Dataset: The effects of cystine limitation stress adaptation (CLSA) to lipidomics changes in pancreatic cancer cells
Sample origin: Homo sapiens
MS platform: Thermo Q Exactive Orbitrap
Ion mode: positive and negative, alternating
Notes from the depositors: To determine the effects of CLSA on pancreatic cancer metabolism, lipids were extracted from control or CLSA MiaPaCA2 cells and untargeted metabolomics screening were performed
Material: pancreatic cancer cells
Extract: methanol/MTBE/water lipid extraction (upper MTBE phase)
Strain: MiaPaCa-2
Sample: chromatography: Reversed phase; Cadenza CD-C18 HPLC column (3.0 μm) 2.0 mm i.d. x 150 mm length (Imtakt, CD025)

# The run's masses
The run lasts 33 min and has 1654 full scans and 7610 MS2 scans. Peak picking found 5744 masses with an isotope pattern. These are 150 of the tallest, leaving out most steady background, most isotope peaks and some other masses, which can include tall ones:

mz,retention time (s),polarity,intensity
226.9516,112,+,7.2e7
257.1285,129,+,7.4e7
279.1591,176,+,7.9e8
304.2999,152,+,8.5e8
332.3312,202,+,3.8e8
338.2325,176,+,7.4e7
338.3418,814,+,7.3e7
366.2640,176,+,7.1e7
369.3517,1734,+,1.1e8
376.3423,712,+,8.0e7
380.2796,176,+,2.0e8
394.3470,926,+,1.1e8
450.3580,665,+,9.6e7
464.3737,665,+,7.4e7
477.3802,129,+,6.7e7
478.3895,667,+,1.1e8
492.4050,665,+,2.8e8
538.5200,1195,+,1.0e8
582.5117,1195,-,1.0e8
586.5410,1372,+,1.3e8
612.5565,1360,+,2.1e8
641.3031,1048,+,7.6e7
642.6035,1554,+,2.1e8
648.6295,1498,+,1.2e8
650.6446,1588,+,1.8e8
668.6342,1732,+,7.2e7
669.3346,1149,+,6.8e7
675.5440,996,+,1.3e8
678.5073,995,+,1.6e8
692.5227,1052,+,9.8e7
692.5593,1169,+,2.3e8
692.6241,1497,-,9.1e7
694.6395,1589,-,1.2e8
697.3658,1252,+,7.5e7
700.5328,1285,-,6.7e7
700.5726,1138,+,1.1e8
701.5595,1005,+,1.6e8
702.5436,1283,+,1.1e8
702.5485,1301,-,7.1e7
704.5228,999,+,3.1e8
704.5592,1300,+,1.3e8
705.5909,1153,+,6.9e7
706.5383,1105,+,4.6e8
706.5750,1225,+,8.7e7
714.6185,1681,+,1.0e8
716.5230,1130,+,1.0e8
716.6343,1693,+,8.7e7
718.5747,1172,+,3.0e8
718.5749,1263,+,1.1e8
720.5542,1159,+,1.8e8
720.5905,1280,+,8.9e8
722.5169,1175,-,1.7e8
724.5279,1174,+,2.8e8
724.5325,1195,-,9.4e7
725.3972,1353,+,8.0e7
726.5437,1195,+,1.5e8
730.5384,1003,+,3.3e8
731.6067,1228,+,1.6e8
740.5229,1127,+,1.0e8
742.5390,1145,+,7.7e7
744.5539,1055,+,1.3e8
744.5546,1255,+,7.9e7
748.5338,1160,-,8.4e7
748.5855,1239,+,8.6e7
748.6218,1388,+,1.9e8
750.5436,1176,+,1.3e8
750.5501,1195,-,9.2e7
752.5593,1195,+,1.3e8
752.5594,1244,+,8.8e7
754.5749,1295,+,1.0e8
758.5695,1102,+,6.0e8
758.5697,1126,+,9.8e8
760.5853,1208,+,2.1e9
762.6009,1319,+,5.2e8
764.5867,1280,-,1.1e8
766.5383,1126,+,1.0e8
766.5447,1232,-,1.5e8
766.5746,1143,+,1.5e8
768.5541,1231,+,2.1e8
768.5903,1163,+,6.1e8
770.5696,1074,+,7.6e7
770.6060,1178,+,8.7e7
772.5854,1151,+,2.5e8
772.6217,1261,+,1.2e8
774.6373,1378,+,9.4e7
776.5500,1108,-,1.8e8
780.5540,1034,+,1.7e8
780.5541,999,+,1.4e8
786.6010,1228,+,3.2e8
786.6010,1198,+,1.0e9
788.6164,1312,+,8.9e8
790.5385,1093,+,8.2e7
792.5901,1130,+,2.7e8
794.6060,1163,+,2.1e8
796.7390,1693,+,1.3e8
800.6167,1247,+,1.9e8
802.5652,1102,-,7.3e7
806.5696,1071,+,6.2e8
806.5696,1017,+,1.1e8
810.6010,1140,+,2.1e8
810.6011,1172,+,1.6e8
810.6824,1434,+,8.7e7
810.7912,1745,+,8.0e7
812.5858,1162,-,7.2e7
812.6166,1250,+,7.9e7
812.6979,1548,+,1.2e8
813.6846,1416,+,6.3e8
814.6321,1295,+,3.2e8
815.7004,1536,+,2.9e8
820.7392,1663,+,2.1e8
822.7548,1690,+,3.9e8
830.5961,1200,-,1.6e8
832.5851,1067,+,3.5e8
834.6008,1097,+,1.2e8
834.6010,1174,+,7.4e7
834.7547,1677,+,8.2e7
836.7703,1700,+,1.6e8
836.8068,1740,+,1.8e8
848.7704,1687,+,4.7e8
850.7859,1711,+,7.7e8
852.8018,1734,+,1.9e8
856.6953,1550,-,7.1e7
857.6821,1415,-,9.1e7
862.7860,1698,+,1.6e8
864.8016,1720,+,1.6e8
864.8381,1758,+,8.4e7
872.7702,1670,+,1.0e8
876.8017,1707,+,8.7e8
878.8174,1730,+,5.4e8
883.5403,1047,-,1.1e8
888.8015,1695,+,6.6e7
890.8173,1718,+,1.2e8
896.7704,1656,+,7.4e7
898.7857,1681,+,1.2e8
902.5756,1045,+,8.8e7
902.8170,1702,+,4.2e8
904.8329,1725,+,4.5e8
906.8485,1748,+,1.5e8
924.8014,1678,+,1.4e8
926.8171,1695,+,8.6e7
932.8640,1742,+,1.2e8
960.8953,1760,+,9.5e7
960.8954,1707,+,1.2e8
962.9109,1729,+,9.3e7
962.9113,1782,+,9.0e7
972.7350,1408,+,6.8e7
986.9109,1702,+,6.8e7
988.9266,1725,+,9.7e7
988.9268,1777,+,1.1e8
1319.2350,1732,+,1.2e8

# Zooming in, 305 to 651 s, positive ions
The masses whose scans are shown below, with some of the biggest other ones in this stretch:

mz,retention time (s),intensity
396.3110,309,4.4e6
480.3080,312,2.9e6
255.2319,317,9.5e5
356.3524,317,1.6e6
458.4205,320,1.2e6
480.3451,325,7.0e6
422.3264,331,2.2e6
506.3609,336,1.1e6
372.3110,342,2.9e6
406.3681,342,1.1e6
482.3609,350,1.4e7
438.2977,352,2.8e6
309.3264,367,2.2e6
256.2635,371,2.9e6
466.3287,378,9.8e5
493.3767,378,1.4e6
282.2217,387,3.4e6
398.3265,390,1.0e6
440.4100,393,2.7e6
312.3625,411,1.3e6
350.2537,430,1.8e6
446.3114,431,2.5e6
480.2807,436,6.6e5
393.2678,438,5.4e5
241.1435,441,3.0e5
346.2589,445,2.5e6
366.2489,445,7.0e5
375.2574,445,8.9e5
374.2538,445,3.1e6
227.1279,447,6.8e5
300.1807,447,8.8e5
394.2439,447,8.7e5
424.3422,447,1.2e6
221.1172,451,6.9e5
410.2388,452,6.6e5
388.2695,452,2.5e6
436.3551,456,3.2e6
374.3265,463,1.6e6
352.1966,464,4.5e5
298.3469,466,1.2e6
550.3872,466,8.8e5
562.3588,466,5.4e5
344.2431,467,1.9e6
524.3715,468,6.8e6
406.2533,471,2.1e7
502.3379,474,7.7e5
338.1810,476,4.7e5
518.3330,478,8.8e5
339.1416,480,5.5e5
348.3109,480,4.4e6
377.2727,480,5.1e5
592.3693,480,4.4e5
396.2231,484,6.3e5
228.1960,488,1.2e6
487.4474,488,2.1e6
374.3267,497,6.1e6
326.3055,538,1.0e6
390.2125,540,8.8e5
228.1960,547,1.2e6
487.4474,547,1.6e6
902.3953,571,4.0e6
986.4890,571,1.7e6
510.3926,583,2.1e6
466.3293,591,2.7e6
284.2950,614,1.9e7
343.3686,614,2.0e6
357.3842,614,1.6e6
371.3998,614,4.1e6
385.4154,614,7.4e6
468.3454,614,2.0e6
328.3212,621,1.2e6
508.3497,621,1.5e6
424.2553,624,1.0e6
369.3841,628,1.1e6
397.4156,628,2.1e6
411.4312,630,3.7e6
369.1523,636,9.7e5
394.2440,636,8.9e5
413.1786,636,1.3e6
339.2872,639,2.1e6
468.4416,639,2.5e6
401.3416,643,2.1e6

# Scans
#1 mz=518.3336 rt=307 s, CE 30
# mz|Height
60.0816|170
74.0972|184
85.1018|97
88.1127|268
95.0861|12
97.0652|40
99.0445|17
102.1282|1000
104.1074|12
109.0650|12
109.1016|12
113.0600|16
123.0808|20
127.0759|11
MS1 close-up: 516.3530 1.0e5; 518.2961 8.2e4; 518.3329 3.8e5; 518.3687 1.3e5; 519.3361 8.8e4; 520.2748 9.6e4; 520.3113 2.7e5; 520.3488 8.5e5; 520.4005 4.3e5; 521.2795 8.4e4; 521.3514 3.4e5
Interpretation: Small ions: 102.1282 C6H16N+, 88.1127 C5H14N+, 85.1018 C6H13+, 74.0972 C4H12N+. Candidate ion formulas, none certain: C26H48NO9+, score 0.79. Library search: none.

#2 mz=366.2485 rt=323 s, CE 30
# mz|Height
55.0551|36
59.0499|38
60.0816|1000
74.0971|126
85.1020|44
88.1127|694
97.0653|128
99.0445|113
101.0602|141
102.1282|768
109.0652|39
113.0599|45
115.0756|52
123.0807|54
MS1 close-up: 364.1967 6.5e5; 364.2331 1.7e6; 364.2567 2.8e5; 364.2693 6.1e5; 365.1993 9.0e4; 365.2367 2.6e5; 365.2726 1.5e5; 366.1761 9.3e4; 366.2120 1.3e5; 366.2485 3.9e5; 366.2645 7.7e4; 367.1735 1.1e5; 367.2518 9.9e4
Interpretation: Ion formula probably C17H36NO7+. (p = 0.79).
Peaks:
123.0807 C8H11O+
115.0756 C6H11O2+
113.0599 C6H9O2+
101.0602 C5H9O2+
99.0445 C5H7O2+
97.0653 C6H9O+
85.1020 C6H13+

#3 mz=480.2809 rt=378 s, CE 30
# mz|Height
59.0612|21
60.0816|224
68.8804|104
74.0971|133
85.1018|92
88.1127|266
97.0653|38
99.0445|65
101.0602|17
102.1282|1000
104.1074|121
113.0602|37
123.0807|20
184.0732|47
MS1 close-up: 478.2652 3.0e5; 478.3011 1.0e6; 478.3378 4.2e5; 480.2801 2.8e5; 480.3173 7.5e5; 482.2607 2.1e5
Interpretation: Candidate ion formulas, none certain: C22H42NO10+, score 0.71. Under C22H42NO10+: assigned product ions: 99.0445 C5H7O2+, 85.1018 C6H13+. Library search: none. The spectrum may be mixed.

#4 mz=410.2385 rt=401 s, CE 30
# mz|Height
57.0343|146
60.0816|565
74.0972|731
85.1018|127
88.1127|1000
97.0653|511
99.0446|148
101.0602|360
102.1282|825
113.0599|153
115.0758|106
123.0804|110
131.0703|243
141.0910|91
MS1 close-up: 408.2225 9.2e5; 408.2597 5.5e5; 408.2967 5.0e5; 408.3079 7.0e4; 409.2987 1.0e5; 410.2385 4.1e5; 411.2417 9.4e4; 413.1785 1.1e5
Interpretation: Composition C18H36NO9+; not identified further. (p = 0.94).
Peaks:
141.0910 C8H13O2+
131.0703 C6H11O3+
123.0804 C8H11O+
115.0758 C6H11O2+
113.0599 C6H9O2+
101.0602 C5H9O2+
99.0446 C5H7O2+
97.0653 C6H9O+
85.1018 C6H13+
57.0343 C3H5O+

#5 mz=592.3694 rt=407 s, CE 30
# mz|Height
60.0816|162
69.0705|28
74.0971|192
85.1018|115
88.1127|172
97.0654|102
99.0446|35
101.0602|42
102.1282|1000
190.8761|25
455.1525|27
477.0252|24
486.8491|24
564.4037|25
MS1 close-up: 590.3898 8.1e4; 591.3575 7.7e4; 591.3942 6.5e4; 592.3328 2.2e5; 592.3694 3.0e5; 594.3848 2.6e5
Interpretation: Candidate ion formulas, none certain: C29H54NO11+, score 0.67. Under C29H54NO11+: fragment formulas: 101.0602 C5H9O2+, 97.0654 C6H9O+, 85.1018 C6H13+. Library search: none.

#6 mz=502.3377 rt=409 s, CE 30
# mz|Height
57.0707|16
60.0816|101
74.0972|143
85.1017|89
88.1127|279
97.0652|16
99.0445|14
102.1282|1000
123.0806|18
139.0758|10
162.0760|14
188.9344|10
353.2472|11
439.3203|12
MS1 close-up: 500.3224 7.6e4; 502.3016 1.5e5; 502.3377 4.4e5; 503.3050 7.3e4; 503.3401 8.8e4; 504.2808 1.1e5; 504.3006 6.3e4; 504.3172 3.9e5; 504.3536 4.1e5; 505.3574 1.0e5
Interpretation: Precursor ion composition C26H48NO8+; no structure assigned.
Peaks:
102.1282 C6H16N+
88.1127 C5H14N+
85.1017 C6H13+
74.0972 C4H12N+
60.0816 C3H10N+

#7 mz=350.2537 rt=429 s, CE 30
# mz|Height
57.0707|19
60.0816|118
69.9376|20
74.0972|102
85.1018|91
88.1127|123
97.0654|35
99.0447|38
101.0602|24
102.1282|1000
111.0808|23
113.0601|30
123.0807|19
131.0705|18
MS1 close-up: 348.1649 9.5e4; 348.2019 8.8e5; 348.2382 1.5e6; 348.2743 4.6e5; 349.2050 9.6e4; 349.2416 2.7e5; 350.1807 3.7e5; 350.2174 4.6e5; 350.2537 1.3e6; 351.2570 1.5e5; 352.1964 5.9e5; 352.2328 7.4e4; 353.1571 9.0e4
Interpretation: Ion formula probably C17H36NO6+. (p = 0.73).
Peaks:
85.1018 C6H13+

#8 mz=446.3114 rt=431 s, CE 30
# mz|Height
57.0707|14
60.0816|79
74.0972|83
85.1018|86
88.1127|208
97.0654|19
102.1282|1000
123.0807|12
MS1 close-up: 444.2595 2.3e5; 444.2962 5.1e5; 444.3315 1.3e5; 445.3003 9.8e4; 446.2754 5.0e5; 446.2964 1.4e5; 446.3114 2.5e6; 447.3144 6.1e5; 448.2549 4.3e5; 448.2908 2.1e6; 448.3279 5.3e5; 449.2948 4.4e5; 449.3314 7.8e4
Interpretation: Formula only (level 4): ion C23H44NO7+; adduct uncertain.
Peaks:
102.1282 C6H16N+
88.1127 C5H14N+
85.1018 C6H13+
74.0972 C4H12N+
60.0816 C3H10N+

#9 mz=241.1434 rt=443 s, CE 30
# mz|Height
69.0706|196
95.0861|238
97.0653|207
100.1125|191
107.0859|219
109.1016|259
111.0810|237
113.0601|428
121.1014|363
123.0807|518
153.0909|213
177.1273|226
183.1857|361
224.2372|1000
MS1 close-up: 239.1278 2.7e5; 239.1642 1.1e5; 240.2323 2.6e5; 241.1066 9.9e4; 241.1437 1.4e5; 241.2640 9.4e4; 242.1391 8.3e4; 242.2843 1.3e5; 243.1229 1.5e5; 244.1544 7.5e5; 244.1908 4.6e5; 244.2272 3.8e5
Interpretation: Ion C13H21O4+, likely [M+H]+ of C13H20O4; structure open. (p = 0.92) The spectrum may be mixed.
Peaks:
177.1273 C12H17O+ (CH2O2 + H2O lost)
153.0909 C9H13O2+ (C4H8O2 lost)
123.0807 C8H11O+ (C5H10O3 lost)
121.1014 C9H13+ (C4H8O4 lost)
113.0601 C6H9O2+ (C7H12O2 lost)
111.0810 C7H11O+ (C6H10O3 lost)
109.1016 C8H13+ (C5H8O4 lost)
107.0859 C8H11+ (C5H10O4 lost)
97.0653 C6H9O+ (C7H12O3 lost)
95.0861 C7H11+ (C6H10O4 lost)
69.0706 C5H9+ (C8H12O4 lost)

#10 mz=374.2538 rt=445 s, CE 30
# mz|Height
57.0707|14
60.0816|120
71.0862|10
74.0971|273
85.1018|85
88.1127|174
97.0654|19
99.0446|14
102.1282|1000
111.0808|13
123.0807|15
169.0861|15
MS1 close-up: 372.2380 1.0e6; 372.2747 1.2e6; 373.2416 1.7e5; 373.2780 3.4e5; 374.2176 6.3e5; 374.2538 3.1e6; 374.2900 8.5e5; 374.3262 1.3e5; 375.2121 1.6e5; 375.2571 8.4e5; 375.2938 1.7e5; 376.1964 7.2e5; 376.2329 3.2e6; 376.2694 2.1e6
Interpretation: Ion formula probably C19H36NO6+. (p = 0.62).
Peaks:
102.1282 C6H16N+
88.1127 C5H14N+
85.1018 C6H13+
74.0971 C4H12N+
60.0816 C3H10N+

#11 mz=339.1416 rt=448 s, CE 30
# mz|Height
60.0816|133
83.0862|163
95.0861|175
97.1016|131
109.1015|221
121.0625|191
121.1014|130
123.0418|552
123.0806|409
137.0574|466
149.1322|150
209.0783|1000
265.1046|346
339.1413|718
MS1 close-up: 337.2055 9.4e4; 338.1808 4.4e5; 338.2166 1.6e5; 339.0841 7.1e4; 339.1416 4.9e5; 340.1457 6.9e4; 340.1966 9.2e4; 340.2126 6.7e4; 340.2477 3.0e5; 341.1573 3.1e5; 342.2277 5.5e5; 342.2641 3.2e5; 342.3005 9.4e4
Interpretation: Ion formula probably C15H24NaO7+. (p = 0.55).
Peaks:
339.1413 precursor
265.1046 C12H18NaO5+ (C3H6O2 lost)
209.0783 C9H14NaO4+ (C6H10O3 lost)
149.1322 C11H17+ (C4H7NaO7 lost)
137.0574 C6H10NaO2+
123.0806 C8H11O+
123.0418 C5H8NaO2+
121.1014 C9H13+
121.0625 C6H10NaO+
109.1015 C8H13+
97.1016 C7H13+
95.0861 C7H11+
83.0862 C6H11+

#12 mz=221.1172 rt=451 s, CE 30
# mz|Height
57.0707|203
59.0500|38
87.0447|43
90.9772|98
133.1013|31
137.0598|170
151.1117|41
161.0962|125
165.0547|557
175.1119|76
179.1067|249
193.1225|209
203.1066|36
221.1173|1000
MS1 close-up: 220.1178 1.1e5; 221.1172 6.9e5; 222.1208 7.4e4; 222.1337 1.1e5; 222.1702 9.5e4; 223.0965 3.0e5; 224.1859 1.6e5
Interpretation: Composition C13H17O3+; not identified further. (p = 1.00).
Peaks:
221.1173 precursor
203.1066 C13H15O2+ (H2O lost)
193.1225 C12H17O2+ (CO lost)
179.1067 C11H15O2+ (C2H2O lost)
175.1119 C12H15O+ (CH2O2 lost)
165.0547 C9H9O3+ (C4H8 lost)
161.0962 C11H13O+ (C2H4O2 lost)
151.1117 C10H15O+ (C3H2O2 lost)
137.0598 C8H9O2+ (C5H8O lost)
133.1013 C10H13+ (C3H4O3 lost)
87.0447 C4H7O2+ (C9H10O lost)
59.0500 C3H7O+ (C10H10O2 lost)
57.0707 C4H9+ (C9H8O3 lost)

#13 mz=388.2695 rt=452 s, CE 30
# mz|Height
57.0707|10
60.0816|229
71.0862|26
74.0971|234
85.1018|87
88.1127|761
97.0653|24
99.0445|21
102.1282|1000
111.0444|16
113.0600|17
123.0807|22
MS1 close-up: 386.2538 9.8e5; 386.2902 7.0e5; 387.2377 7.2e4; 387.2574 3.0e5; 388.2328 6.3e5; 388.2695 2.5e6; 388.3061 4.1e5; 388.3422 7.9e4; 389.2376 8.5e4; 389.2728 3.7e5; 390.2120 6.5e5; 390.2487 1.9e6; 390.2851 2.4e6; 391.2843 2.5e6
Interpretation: Ion formula probably C20H38NO6+. (p = 0.81).
Peaks:
85.1018 C6H13+

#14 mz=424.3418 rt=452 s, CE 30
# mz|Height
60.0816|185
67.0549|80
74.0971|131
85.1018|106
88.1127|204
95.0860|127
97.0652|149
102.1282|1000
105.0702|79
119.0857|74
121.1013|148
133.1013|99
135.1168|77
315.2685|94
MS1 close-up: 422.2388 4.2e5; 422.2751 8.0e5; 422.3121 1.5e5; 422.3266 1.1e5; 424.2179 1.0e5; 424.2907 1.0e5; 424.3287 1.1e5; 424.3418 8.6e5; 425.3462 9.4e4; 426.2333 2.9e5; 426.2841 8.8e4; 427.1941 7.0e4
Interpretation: Ion formula probably C25H46NO4+. (p = 0.80).
Chance of each structure for C25H42O4 [M+NH4]+:
Methyl Deoxycholate, COC(=O)CCC(C)C1CCC2C3CCC4CC(O)CCC4(C)C3CC(O)C12C 0.14
other 0.86
Peaks:
315.2685 C22H35O+
135.1168 C10H15+
133.1013 C10H13+
121.1013 C9H13+
119.0857 C9H11+
105.0702 C8H9+
102.1282 C6H16N+
97.0652 C6H9O+
95.0860 C7H11+
88.1127 C5H14N+
85.1018 C6H13+
74.0971 C4H12N+
67.0549 C5H7+
60.0816 C3H10N+

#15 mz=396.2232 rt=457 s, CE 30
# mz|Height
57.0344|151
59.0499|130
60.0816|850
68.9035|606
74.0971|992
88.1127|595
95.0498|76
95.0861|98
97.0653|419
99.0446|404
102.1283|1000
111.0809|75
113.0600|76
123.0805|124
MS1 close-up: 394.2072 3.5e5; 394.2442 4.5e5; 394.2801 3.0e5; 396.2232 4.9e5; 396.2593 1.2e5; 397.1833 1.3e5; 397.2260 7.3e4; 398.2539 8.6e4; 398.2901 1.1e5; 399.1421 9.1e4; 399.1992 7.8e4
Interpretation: Ion formula probably C17H34NO9+. (p = 0.86).
Peaks:
123.0805 C8H11O+
113.0600 C6H9O2+
111.0809 C7H11O+
99.0446 C5H7O2+
97.0653 C6H9O+
95.0861 C7H11+
95.0498 C6H7O+
59.0499 C3H7O+
57.0344 C3H5O+

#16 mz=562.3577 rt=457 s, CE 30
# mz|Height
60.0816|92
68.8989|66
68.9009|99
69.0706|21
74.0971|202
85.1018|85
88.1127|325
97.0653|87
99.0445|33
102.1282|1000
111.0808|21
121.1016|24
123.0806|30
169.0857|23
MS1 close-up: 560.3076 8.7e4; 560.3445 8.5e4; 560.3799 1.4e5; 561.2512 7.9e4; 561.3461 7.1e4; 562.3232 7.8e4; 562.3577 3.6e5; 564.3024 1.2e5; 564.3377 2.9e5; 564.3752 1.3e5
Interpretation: Small ions: 102.1282 C6H16N+, 97.0653 C6H9O+, 88.1127 C5H14N+, 85.1018 C6H13+, 74.0971 C4H12N+, 60.0816 C3H10N+. Candidate ion formulas, none certain: C28H52NO10+, score 0.33. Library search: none.

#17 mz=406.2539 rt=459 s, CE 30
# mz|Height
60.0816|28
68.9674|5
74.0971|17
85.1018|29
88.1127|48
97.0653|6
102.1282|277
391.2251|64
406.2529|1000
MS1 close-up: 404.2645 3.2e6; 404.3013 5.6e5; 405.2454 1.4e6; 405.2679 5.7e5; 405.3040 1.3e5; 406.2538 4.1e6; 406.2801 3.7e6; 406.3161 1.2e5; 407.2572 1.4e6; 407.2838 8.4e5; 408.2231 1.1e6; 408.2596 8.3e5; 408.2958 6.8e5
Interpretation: Candidate ion formulas, none certain: C30H32N+, score 0.61; C18H36N3O7+, score 0.09. Under C30H32N+: fragments: 102.1282 C6H16N+, 88.1127 C5H14N+, 85.1018 C6H13+, 74.0971 C4H12N+, 60.0816 C3H10N+. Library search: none.

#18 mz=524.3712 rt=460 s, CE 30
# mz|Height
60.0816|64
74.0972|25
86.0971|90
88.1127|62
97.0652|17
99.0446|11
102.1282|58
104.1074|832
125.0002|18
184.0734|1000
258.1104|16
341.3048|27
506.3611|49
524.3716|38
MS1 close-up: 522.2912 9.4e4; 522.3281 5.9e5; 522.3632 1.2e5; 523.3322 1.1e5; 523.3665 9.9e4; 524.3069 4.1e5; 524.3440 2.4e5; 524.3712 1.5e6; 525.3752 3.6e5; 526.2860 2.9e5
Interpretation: lysophosphatidylcholine; LPC 18:0; C26H54NO7P; [M+H]+.
Peaks:
524.3716 precursor
506.3611 C26H53NO6P+ (H2O lost)
184.0734 C5H15NO4P+
104.1074 C5H14NO+
102.1282 C6H16N+
88.1127 C5H14N+
86.0971 C5H12N+
60.0816 C3H10N+

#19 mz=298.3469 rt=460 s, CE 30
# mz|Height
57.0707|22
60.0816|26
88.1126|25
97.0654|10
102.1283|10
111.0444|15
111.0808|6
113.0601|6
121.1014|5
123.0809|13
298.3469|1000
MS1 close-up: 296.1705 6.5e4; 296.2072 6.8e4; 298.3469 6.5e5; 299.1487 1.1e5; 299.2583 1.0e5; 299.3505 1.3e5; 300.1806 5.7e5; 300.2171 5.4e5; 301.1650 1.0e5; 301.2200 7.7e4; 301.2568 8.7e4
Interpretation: Composition C20H44N+; not identified further. (p = 0.96).
Peaks:
298.3469 precursor
57.0707 C4H9+

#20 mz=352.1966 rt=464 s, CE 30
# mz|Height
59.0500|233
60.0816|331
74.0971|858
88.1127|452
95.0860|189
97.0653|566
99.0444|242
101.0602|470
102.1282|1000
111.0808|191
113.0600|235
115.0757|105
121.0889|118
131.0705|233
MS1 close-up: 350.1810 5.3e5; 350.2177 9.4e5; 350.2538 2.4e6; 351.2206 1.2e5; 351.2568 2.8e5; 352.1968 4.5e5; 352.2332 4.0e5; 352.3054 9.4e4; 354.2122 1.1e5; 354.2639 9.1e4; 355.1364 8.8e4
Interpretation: Ion formula probably C15H30NO8+. (p = 0.78) The spectrum may be mixed.
Peaks:
131.0705 C6H11O3+
115.0757 C6H11O2+
113.0600 C6H9O2+
111.0808 C7H11O+
101.0602 C5H9O2+
99.0444 C5H7O2+
97.0653 C6H9O+
95.0860 C7H11+
59.0500 C3H7O+

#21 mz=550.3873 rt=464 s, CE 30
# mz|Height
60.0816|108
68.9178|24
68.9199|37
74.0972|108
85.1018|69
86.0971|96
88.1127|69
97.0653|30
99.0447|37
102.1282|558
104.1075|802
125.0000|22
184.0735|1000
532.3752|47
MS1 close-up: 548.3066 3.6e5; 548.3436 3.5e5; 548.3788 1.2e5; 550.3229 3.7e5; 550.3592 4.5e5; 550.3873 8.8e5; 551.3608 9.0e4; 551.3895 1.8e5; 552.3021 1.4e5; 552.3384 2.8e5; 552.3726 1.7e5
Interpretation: lysophosphatidylcholine; LPC 20:1; C28H56NO7P; [M+H]+.
Peaks:
532.3752 C28H55NO6P+ (H2O lost)
184.0735 C5H15NO4P+
104.1075 C5H14NO+
102.1282 C6H16N+
88.1127 C5H14N+
86.0971 C5H12N+
85.1018 C6H13+
74.0972 C4H12N+
60.0816 C3H10N+

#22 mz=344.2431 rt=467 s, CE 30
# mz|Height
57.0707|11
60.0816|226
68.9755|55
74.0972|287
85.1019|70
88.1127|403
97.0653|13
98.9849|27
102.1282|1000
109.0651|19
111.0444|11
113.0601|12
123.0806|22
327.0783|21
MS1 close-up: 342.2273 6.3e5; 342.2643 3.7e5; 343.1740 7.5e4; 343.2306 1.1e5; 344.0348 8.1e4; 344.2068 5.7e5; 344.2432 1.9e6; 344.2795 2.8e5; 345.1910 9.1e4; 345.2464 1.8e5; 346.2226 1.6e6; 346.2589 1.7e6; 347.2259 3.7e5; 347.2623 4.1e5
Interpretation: Ion formula probably C18H34NO5+. (p = 0.81).
Peaks:
102.1282 C6H16N+
88.1127 C5H14N+
85.1019 C6H13+
74.0972 C4H12N+
60.0816 C3H10N+

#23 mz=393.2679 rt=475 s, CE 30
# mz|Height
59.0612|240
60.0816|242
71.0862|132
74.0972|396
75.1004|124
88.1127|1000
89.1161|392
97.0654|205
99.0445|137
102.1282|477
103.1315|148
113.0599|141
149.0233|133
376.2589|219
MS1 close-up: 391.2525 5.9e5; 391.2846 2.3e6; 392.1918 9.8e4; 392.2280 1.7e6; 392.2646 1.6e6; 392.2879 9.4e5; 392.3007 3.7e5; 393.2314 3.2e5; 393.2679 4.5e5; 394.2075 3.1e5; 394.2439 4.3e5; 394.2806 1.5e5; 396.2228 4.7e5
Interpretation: Small ions: 113.0599 C6H9O2+, 102.1282 C6H16N+, 99.0445 C5H7O2+, 97.0654 C6H9O+, 88.1127 C5H14N+, 74.0972 C4H12N+, 71.0862 C5H11+. No confident formula. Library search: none.

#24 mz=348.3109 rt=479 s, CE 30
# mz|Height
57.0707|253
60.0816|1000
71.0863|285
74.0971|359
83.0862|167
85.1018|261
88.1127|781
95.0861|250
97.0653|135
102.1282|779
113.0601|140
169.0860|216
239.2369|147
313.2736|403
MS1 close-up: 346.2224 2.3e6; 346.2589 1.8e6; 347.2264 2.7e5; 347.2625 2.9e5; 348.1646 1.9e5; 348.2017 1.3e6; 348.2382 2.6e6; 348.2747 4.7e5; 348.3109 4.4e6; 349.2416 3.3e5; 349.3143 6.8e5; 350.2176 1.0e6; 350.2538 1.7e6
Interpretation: Composition C19H42NO4+; not identified further. (p = 1.00).
Peaks:
313.2736 C19H37O3+ (H2O + NH3 lost)
239.2369 C16H31O+
113.0601 C6H9O2+
97.0653 C6H9O+
95.0861 C7H11+
85.1018 C6H13+
83.0862 C6H11+
71.0863 C5H11+
57.0707 C4H9+

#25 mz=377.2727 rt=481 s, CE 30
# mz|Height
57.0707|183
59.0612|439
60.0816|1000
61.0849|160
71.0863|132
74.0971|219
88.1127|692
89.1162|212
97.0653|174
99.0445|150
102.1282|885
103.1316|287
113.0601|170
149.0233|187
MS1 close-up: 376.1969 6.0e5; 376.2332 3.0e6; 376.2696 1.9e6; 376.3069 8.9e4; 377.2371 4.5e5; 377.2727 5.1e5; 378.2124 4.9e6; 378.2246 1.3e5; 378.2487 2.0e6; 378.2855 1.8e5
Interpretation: Small ions: 113.0601 C6H9O2+, 102.1282 C6H16N+, 99.0445 C5H7O2+, 97.0653 C6H9O+, 88.1127 C5H14N+, 74.0971 C4H12N+, 71.0863 C5H11+, 57.0707 C4H9+. No confident formula. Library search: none. The spectrum may be mixed.

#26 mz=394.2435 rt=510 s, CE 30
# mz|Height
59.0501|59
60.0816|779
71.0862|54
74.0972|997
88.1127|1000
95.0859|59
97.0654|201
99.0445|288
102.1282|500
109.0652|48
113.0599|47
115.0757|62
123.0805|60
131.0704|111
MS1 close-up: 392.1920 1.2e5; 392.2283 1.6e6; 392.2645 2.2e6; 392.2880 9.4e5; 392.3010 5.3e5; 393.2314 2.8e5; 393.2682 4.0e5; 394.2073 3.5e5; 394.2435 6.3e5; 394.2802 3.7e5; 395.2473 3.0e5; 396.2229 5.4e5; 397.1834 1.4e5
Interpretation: Small ions: 131.0704 C6H11O3+, 123.0805 C8H11O+, 115.0757 C6H11O2+, 102.1282 C6H16N+, 99.0445 C5H7O2+, 97.0654 C6H9O+, 95.0859 C7H11+, 88.1127 C5H14N+, 74.0972 C4H12N+, 71.0862 C5H11+. No confident formula. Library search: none. The spectrum may be mixed.

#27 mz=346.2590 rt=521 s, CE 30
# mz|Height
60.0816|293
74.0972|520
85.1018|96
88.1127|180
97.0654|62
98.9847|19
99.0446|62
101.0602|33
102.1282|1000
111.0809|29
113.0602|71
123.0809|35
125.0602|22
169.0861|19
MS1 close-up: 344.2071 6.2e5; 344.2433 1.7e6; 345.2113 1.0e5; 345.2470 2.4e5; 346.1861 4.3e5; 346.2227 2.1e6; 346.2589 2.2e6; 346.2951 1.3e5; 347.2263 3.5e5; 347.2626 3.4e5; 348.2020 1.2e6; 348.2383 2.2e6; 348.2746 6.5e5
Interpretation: Ion formula probably C18H36NO5+. (p = 0.80) The spectrum may be mixed.
Peaks:
113.0602 C6H9O2+
102.1282 C6H16N+
99.0446 C5H7O2+
97.0654 C6H9O+
88.1127 C5H14N+
85.1018 C6H13+
74.0972 C4H12N+
60.0816 C3H10N+

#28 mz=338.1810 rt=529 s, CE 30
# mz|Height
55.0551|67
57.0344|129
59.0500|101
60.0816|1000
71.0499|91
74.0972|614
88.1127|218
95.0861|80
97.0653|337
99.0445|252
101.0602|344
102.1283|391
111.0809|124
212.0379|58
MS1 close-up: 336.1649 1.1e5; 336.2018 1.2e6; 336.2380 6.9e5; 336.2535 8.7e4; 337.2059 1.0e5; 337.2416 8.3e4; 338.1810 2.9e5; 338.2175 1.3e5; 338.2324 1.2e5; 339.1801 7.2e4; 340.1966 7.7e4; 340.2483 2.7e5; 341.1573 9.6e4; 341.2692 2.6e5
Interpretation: Ion formula probably C14H28NO8+. (p = 0.63).
Peaks:
111.0809 C7H11O+
101.0602 C5H9O2+
99.0445 C5H7O2+
97.0653 C6H9O+
95.0861 C7H11+
71.0499 C4H7O+
59.0500 C3H7O+
57.0344 C3H5O+
55.0551 C4H7+

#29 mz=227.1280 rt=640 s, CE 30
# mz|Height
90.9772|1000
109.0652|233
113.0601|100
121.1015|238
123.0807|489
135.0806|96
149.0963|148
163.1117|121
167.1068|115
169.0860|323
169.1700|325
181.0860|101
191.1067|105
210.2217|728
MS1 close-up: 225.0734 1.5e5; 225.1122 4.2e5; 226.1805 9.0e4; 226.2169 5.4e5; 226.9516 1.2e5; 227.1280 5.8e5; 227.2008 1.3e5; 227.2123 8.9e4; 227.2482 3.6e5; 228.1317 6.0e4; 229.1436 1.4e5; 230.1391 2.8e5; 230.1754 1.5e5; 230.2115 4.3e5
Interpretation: Ion C12H19O4+, likely [M+H]+ of C12H18O4; structure open. The spectrum may be mixed.

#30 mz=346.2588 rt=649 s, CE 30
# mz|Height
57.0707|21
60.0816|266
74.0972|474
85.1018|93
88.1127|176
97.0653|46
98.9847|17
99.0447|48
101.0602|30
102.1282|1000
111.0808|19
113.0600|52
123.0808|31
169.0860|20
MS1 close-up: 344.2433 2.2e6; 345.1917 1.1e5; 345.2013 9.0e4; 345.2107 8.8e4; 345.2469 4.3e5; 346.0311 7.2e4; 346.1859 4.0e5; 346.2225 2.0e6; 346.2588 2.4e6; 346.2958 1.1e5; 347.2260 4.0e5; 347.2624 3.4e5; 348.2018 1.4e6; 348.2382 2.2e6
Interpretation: Ion formula probably C18H36NO5+. (p = 0.80) The spectrum may be mixed.
Peaks:
113.0600 C6H9O2+
102.1282 C6H16N+
99.0447 C5H7O2+
97.0653 C6H9O+
88.1127 C5H14N+
85.1018 C6H13+
74.0972 C4H12N+
60.0816 C3H10N+

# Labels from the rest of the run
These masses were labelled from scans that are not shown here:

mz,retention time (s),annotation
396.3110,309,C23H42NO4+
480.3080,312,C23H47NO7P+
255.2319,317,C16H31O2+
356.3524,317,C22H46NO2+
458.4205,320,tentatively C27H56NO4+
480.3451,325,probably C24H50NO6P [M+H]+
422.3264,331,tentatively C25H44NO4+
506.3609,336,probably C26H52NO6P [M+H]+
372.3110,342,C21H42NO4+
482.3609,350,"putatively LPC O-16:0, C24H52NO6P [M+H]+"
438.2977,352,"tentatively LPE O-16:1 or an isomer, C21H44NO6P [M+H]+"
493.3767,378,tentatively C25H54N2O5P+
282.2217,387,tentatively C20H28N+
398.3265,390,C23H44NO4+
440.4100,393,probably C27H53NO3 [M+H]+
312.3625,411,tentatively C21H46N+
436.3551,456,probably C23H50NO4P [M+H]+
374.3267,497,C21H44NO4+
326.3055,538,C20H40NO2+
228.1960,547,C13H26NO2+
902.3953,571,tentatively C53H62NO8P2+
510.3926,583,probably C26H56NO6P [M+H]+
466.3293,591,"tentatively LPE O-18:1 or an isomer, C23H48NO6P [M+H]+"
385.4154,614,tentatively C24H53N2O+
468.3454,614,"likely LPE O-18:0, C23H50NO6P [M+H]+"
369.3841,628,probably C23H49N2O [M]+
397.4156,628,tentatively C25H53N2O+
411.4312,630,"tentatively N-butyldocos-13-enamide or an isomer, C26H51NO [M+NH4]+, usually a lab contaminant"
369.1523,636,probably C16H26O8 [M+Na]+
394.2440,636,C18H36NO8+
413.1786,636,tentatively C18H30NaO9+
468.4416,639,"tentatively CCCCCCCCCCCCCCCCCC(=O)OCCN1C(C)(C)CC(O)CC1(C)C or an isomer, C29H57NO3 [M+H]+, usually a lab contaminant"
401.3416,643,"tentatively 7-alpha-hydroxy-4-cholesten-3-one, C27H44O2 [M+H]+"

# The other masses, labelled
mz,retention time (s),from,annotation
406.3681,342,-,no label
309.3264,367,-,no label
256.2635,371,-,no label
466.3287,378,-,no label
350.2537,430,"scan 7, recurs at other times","tentatively C17H36NO6+ (perhaps background, or a peak's tail)"
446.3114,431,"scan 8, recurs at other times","C23H44NO7+ (perhaps background, or a peak's tail)"
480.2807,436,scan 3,no label
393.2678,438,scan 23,no label
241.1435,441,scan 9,probably C13H20O4 [M+H]+ (the spectrum may be mixed)
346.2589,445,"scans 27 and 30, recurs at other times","tentatively C18H36NO5+ (the spectrum may be mixed) (perhaps background, or a peak's tail)"
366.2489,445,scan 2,tentatively C17H36NO7+
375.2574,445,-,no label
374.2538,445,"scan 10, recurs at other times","tentatively C19H36NO6+ (perhaps background, or a peak's tail)"
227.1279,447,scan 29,probably C12H18O4 [M+H]+ (the spectrum may be mixed)
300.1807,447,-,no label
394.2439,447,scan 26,no label
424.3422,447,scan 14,tentatively C25H46NO4+
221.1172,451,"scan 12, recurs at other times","C13H17O3+ (perhaps background, or a peak's tail)"
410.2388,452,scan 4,C18H36NO9+
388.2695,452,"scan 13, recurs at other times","tentatively C20H38NO6+ (perhaps background, or a peak's tail)"
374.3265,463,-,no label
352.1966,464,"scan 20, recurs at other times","tentatively C15H30NO8+ (the spectrum may be mixed) (perhaps background, or a peak's tail)"
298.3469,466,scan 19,C20H44N+
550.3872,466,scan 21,"LPC 20:1, C28H56NO7P [M+H]+"
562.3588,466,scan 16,no label
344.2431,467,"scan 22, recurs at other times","tentatively C18H34NO5+ (perhaps background, or a peak's tail)"
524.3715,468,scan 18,"LPC 18:0, C26H54NO7P [M+H]+"
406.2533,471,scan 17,no label
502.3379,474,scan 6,C26H48NO8+
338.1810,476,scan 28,tentatively C14H28NO8+
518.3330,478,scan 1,no label
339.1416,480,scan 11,tentatively C15H24NaO7+
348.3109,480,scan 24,C19H42NO4+
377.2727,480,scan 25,no label
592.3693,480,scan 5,no label
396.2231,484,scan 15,tentatively C17H34NO9+
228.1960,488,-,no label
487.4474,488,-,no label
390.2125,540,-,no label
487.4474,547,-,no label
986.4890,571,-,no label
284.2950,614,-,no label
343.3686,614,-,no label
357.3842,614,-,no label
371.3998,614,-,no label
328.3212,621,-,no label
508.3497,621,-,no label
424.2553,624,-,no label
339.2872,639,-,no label